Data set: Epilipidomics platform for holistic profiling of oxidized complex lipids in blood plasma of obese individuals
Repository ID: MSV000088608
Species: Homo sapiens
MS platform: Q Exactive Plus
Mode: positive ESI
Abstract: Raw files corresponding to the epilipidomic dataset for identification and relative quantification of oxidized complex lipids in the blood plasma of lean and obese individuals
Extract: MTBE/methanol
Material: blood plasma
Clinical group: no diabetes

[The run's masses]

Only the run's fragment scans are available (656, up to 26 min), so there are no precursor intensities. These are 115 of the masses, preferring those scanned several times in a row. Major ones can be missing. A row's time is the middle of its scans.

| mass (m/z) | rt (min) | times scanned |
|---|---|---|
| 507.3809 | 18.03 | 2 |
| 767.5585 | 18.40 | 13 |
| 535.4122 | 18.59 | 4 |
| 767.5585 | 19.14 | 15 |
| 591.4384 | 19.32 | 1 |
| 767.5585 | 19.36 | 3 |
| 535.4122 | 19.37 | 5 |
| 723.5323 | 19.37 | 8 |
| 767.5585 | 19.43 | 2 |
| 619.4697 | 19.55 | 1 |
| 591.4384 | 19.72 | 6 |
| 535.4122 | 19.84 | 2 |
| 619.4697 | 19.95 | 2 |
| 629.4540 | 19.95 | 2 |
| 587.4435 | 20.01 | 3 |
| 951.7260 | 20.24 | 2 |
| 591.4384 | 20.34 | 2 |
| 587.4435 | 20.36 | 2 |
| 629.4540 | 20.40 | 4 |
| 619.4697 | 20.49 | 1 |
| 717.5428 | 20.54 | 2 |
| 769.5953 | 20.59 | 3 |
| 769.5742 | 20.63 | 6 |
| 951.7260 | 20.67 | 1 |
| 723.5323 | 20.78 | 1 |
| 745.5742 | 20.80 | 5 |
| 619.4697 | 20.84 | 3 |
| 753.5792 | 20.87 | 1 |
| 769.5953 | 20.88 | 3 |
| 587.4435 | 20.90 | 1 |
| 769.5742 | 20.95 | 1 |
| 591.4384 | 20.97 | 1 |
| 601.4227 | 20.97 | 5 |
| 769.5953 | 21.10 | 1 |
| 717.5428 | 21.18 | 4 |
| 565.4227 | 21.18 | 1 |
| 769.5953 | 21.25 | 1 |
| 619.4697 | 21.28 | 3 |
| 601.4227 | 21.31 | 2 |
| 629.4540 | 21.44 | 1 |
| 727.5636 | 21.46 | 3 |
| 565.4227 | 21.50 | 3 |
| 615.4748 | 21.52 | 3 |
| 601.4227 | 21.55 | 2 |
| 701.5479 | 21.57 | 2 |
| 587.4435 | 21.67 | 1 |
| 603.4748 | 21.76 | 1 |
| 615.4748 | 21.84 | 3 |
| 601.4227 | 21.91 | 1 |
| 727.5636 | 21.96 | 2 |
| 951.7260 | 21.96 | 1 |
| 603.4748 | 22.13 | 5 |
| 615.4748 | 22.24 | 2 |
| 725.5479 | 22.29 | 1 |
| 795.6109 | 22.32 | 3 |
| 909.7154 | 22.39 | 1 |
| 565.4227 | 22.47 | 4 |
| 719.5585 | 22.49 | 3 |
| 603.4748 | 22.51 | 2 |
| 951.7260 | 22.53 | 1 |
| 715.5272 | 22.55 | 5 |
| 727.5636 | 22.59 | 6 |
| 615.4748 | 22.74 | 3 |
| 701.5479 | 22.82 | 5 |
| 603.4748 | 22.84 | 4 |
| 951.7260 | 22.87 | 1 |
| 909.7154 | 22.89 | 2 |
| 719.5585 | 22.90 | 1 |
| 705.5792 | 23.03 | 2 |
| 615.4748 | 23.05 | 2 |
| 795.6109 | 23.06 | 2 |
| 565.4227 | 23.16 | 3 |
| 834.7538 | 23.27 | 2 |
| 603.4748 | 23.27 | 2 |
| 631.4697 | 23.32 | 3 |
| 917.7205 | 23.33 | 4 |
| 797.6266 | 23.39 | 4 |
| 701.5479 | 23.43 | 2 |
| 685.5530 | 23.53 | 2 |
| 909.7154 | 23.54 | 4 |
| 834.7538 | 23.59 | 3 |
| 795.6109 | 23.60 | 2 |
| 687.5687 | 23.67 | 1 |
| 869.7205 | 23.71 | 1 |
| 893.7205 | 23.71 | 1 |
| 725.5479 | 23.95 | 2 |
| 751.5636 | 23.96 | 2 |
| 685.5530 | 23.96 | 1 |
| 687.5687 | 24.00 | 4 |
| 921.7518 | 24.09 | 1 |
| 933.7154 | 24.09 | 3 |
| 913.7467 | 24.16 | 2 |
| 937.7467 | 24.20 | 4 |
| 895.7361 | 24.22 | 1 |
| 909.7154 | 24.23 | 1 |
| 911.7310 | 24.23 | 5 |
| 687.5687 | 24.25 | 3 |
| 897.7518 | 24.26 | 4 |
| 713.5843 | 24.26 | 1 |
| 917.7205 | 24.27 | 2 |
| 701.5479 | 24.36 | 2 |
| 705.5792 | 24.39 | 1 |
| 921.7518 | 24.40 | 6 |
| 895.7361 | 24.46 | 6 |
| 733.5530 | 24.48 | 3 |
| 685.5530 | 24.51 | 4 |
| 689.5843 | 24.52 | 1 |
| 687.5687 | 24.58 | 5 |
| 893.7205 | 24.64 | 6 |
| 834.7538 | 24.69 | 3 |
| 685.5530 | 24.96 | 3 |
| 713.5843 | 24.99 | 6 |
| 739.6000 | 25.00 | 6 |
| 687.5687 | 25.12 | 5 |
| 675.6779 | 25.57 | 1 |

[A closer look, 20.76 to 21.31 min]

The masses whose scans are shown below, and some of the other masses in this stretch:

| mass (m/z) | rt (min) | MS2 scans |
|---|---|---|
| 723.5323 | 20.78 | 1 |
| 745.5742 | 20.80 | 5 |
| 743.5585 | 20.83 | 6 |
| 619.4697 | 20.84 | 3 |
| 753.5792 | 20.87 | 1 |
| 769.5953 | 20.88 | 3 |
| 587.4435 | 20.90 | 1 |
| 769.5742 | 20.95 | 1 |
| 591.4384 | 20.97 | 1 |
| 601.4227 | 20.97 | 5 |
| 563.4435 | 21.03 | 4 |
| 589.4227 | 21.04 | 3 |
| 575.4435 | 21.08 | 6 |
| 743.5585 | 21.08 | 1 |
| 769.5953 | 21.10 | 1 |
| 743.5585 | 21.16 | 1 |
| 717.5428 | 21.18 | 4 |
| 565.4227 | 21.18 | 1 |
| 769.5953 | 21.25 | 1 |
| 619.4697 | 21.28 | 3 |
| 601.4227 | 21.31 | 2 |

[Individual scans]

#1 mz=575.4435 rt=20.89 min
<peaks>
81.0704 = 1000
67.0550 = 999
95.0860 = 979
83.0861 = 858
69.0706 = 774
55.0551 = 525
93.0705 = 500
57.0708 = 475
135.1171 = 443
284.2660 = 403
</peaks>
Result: Fragments with one fitting formula: 135.1171 C10H15+, 95.0860 C7H11+, 93.0705 C7H9+, 83.0861 C6H11+, 81.0704 C6H9+, 69.0706 C5H9+, 67.0550 C5H7+.

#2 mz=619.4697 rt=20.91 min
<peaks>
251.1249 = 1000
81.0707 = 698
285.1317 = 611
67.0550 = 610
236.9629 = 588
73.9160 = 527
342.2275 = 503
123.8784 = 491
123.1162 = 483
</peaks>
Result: Best ion formula, uncertain: C34H68O7P+. This scan alone may not settle the call. Much of the strong signal is not assigned to this ion.

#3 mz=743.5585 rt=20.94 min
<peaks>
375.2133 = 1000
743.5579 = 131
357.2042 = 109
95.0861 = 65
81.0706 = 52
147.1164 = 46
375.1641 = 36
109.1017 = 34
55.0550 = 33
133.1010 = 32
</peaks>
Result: Fragments with one fitting formula: 95.0861 C7H11+, 81.0706 C6H9+.

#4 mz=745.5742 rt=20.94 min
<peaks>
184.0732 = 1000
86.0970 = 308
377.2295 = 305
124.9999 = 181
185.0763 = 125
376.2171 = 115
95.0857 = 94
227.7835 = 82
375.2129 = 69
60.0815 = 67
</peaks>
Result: Fragments with one fitting formula: 95.0857 C7H11+, 86.0970 C5H12N+.

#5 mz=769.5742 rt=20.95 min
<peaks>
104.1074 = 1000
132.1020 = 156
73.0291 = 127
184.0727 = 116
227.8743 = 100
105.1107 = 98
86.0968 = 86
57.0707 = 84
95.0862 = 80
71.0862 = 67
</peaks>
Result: Fragments with one fitting formula: 132.1020 C6H14NO2+, 104.1074 C5H14NO+, 95.0862 C7H11+, 86.0968 C5H12N+, 73.0291 C3H5O2+, 71.0862 C5H11+.

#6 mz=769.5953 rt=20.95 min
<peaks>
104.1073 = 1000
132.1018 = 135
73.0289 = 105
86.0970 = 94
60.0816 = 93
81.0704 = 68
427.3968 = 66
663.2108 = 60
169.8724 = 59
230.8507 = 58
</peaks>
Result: Fragments with one fitting formula: 104.1073 C5H14NO+, 86.0970 C5H12N+, 81.0704 C6H9+, 73.0289 C3H5O2+.

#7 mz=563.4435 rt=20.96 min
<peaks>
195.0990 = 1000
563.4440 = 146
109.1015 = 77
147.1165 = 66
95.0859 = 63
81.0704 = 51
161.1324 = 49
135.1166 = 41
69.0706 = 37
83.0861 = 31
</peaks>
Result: Best ion formula, uncertain: C36H60NaO3+. Class: Steroids and steroid derivatives.
Fragment ions: 563.4440 precursor; 195.0990 C9H16NaO3+; 161.1324 C12H17+; 147.1165 C11H15+; 135.1166 C10H15+; 109.1015 C8H13+; 95.0859 C7H11+; 81.0704 C6H9+
Candidates for C36H60O3 [M+Na]+, with the chance of each: CC(C)CCCC(C)C1CCC2C3CC=C4CC(OC(=O)CCCCCCCC=O)CCC4(C)C3CCC12C: 34%; CC(=O)CCCCCCC(=O)OC1CCC2(C)C(=CCC3C2CCC2(C)C(C(C)CCCC(C)C)CCC32)C1: 7%; something else: 59%

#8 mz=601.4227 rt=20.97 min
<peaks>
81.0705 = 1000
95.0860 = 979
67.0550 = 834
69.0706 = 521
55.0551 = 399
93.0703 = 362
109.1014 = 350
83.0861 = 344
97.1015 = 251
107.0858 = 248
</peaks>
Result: Fragments with one fitting formula: 109.1014 C8H13+, 107.0858 C8H11+, 97.1015 C7H13+, 95.0860 C7H11+, 93.0703 C7H9+, 83.0861 C6H11+, 81.0705 C6H9+, 69.0706 C5H9+.

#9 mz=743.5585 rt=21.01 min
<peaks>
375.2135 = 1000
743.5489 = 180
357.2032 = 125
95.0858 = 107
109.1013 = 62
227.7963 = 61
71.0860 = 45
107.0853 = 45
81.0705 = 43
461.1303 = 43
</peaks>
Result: Fragments with one fitting formula: 109.1013 C8H13+, 95.0858 C7H11+.

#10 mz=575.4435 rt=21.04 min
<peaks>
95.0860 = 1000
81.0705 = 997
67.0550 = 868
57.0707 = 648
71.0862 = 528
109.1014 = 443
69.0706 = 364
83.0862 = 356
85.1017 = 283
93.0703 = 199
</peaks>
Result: Fragments with one fitting formula: 109.1014 C8H13+, 95.0860 C7H11+, 93.0703 C7H9+, 85.1017 C6H13+, 83.0862 C6H11+, 81.0705 C6H9+, 71.0862 C5H11+, 69.0706 C5H9+.

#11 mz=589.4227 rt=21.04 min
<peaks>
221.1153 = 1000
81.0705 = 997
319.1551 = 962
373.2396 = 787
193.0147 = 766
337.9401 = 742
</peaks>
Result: Best ion formula, uncertain: C32H62O7P+. This scan alone may not settle the call.

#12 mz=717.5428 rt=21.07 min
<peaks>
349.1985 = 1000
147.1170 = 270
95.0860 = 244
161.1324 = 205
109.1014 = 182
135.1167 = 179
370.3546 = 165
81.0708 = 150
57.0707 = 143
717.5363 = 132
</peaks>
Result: Fragments with one fitting formula: 147.1170 C11H15+, 109.1014 C8H13+, 95.0860 C7H11+.

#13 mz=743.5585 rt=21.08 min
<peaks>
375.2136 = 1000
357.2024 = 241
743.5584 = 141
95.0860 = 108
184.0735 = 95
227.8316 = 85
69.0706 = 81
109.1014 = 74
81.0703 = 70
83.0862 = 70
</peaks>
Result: Fragments with one fitting formula: 109.1014 C8H13+, 95.0860 C7H11+, 83.0862 C6H11+, 81.0703 C6H9+, 69.0706 C5H9+.

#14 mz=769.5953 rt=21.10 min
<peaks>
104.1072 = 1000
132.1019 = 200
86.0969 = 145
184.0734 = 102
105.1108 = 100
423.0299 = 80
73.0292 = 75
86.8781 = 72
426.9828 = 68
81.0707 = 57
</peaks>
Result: Fragments with one fitting formula: 104.1072 C5H14NO+, 86.0969 C5H12N+, 81.0707 C6H9+, 73.0292 C3H5O2+.

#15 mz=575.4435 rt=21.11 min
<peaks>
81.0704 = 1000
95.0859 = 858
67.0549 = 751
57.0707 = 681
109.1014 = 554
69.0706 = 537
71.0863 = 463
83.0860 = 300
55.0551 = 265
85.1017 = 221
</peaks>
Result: Candidate ion formulas, none certain: C32H64O6P+, score 0.50. The first would be C32H63O6P as [M+H]+. Assuming C32H64O6P+: assigned product ions: 109.1014 C8H13+, 95.0859 C7H11+, 85.1017 C6H13+, 83.0860 C6H11+, 81.0704 C6H9+, 71.0863 C5H11+, 69.0706 C5H9+, 67.0549 C5H7+, 57.0707 C4H9+, 55.0551 C4H7+.

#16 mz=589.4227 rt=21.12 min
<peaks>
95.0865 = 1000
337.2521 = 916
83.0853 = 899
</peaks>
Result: Best ion formula, uncertain: C32H62O7P+.
Fragment ions: 337.2521 C17H38O4P+; 95.0865 C7H11+; 83.0853 C6H11+

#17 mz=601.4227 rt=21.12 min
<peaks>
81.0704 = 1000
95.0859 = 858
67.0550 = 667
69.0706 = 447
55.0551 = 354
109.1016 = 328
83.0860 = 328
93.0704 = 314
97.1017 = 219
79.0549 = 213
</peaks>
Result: Candidate ion formulas, none certain: C33H62O7P+, score 0.55. The first would be C33H61O7P as [M+H]+. Assuming C33H62O7P+: fragments: 109.1016 C8H13+, 97.1017 C7H13+, 95.0859 C7H11+, 93.0704 C7H9+, 83.0860 C6H11+, 81.0704 C6H9+, 79.0549 C6H7+, 69.0706 C5H9+, 67.0550 C5H7+, 55.0551 C4H7+.

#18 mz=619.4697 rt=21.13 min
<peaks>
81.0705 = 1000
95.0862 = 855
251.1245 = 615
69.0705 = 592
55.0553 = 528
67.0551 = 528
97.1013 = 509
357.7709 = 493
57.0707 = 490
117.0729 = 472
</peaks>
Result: A weak lead: PA O-31:1, C34H67O7P, [M+H]+. This scan alone may not settle the call.
Fragment ions: 97.1013 C7H13+; 95.0862 C7H11+; 81.0705 C6H9+; 69.0705 C5H9+; 67.0551 C5H7+; 57.0707 C4H9+; 55.0553 C4H7+

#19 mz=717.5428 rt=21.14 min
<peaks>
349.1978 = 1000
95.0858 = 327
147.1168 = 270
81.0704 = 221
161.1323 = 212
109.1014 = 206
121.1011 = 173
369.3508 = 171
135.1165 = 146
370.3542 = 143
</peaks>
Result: Fragments with one fitting formula: 109.1014 C8H13+, 95.0858 C7H11+, 81.0704 C6H9+.

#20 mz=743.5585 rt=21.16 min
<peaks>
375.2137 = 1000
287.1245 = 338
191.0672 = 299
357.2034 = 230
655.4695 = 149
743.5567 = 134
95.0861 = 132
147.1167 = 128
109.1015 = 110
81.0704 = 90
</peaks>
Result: Best ion formula, uncertain: C47H76NaO5+.

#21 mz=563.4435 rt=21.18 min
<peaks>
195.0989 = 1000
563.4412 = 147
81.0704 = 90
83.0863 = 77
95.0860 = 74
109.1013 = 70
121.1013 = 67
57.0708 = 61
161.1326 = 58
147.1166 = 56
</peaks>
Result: Best ion formula, uncertain: C36H60NaO3+.

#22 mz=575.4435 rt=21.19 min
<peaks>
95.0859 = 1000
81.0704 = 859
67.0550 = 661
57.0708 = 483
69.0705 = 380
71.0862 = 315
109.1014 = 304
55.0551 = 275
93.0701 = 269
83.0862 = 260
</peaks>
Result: Candidate ion formulas, none certain: C32H64O6P+, score 0.62. The first would be C32H63O6P as [M+H]+. Assuming C32H64O6P+: assigned ions: 109.1014 C8H13+, 95.0859 C7H11+, 93.0701 C7H9+, 83.0862 C6H11+, 81.0704 C6H9+, 71.0862 C5H11+, 69.0705 C5H9+, 67.0550 C5H7+, 57.0708 C4H9+, 55.0551 C4H7+.

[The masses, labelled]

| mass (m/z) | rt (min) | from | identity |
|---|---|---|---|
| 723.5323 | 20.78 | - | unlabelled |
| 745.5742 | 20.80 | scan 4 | unlabelled |
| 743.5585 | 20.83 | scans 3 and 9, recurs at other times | unlabelled (perhaps background, or a peak's tail) |
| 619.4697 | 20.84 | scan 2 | tentatively C34H68O7P+ (the spectrum may be mixed) |
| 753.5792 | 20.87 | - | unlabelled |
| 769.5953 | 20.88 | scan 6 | unlabelled |
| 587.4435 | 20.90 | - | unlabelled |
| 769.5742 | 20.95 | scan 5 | unlabelled |
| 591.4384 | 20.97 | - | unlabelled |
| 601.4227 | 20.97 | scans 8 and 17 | unlabelled |
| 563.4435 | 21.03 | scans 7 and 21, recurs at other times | tentatively C36H60NaO3+ (perhaps background, or a peak's tail) |
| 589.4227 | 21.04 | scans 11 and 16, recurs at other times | tentatively C32H62O7P+ (perhaps background, or a peak's tail) |
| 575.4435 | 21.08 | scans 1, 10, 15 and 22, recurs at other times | unlabelled (perhaps background, or a peak's tail) |
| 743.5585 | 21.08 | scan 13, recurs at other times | unlabelled (perhaps background, or a peak's tail) |
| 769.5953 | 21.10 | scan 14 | unlabelled |
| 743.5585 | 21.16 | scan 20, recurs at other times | tentatively C47H76NaO5+ (perhaps background, or a peak's tail) |
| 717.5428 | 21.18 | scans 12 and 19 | unlabelled |
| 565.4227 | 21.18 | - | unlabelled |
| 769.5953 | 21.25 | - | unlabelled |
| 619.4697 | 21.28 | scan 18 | tentatively PA O-31:1, C34H67O7P [M+H]+ |
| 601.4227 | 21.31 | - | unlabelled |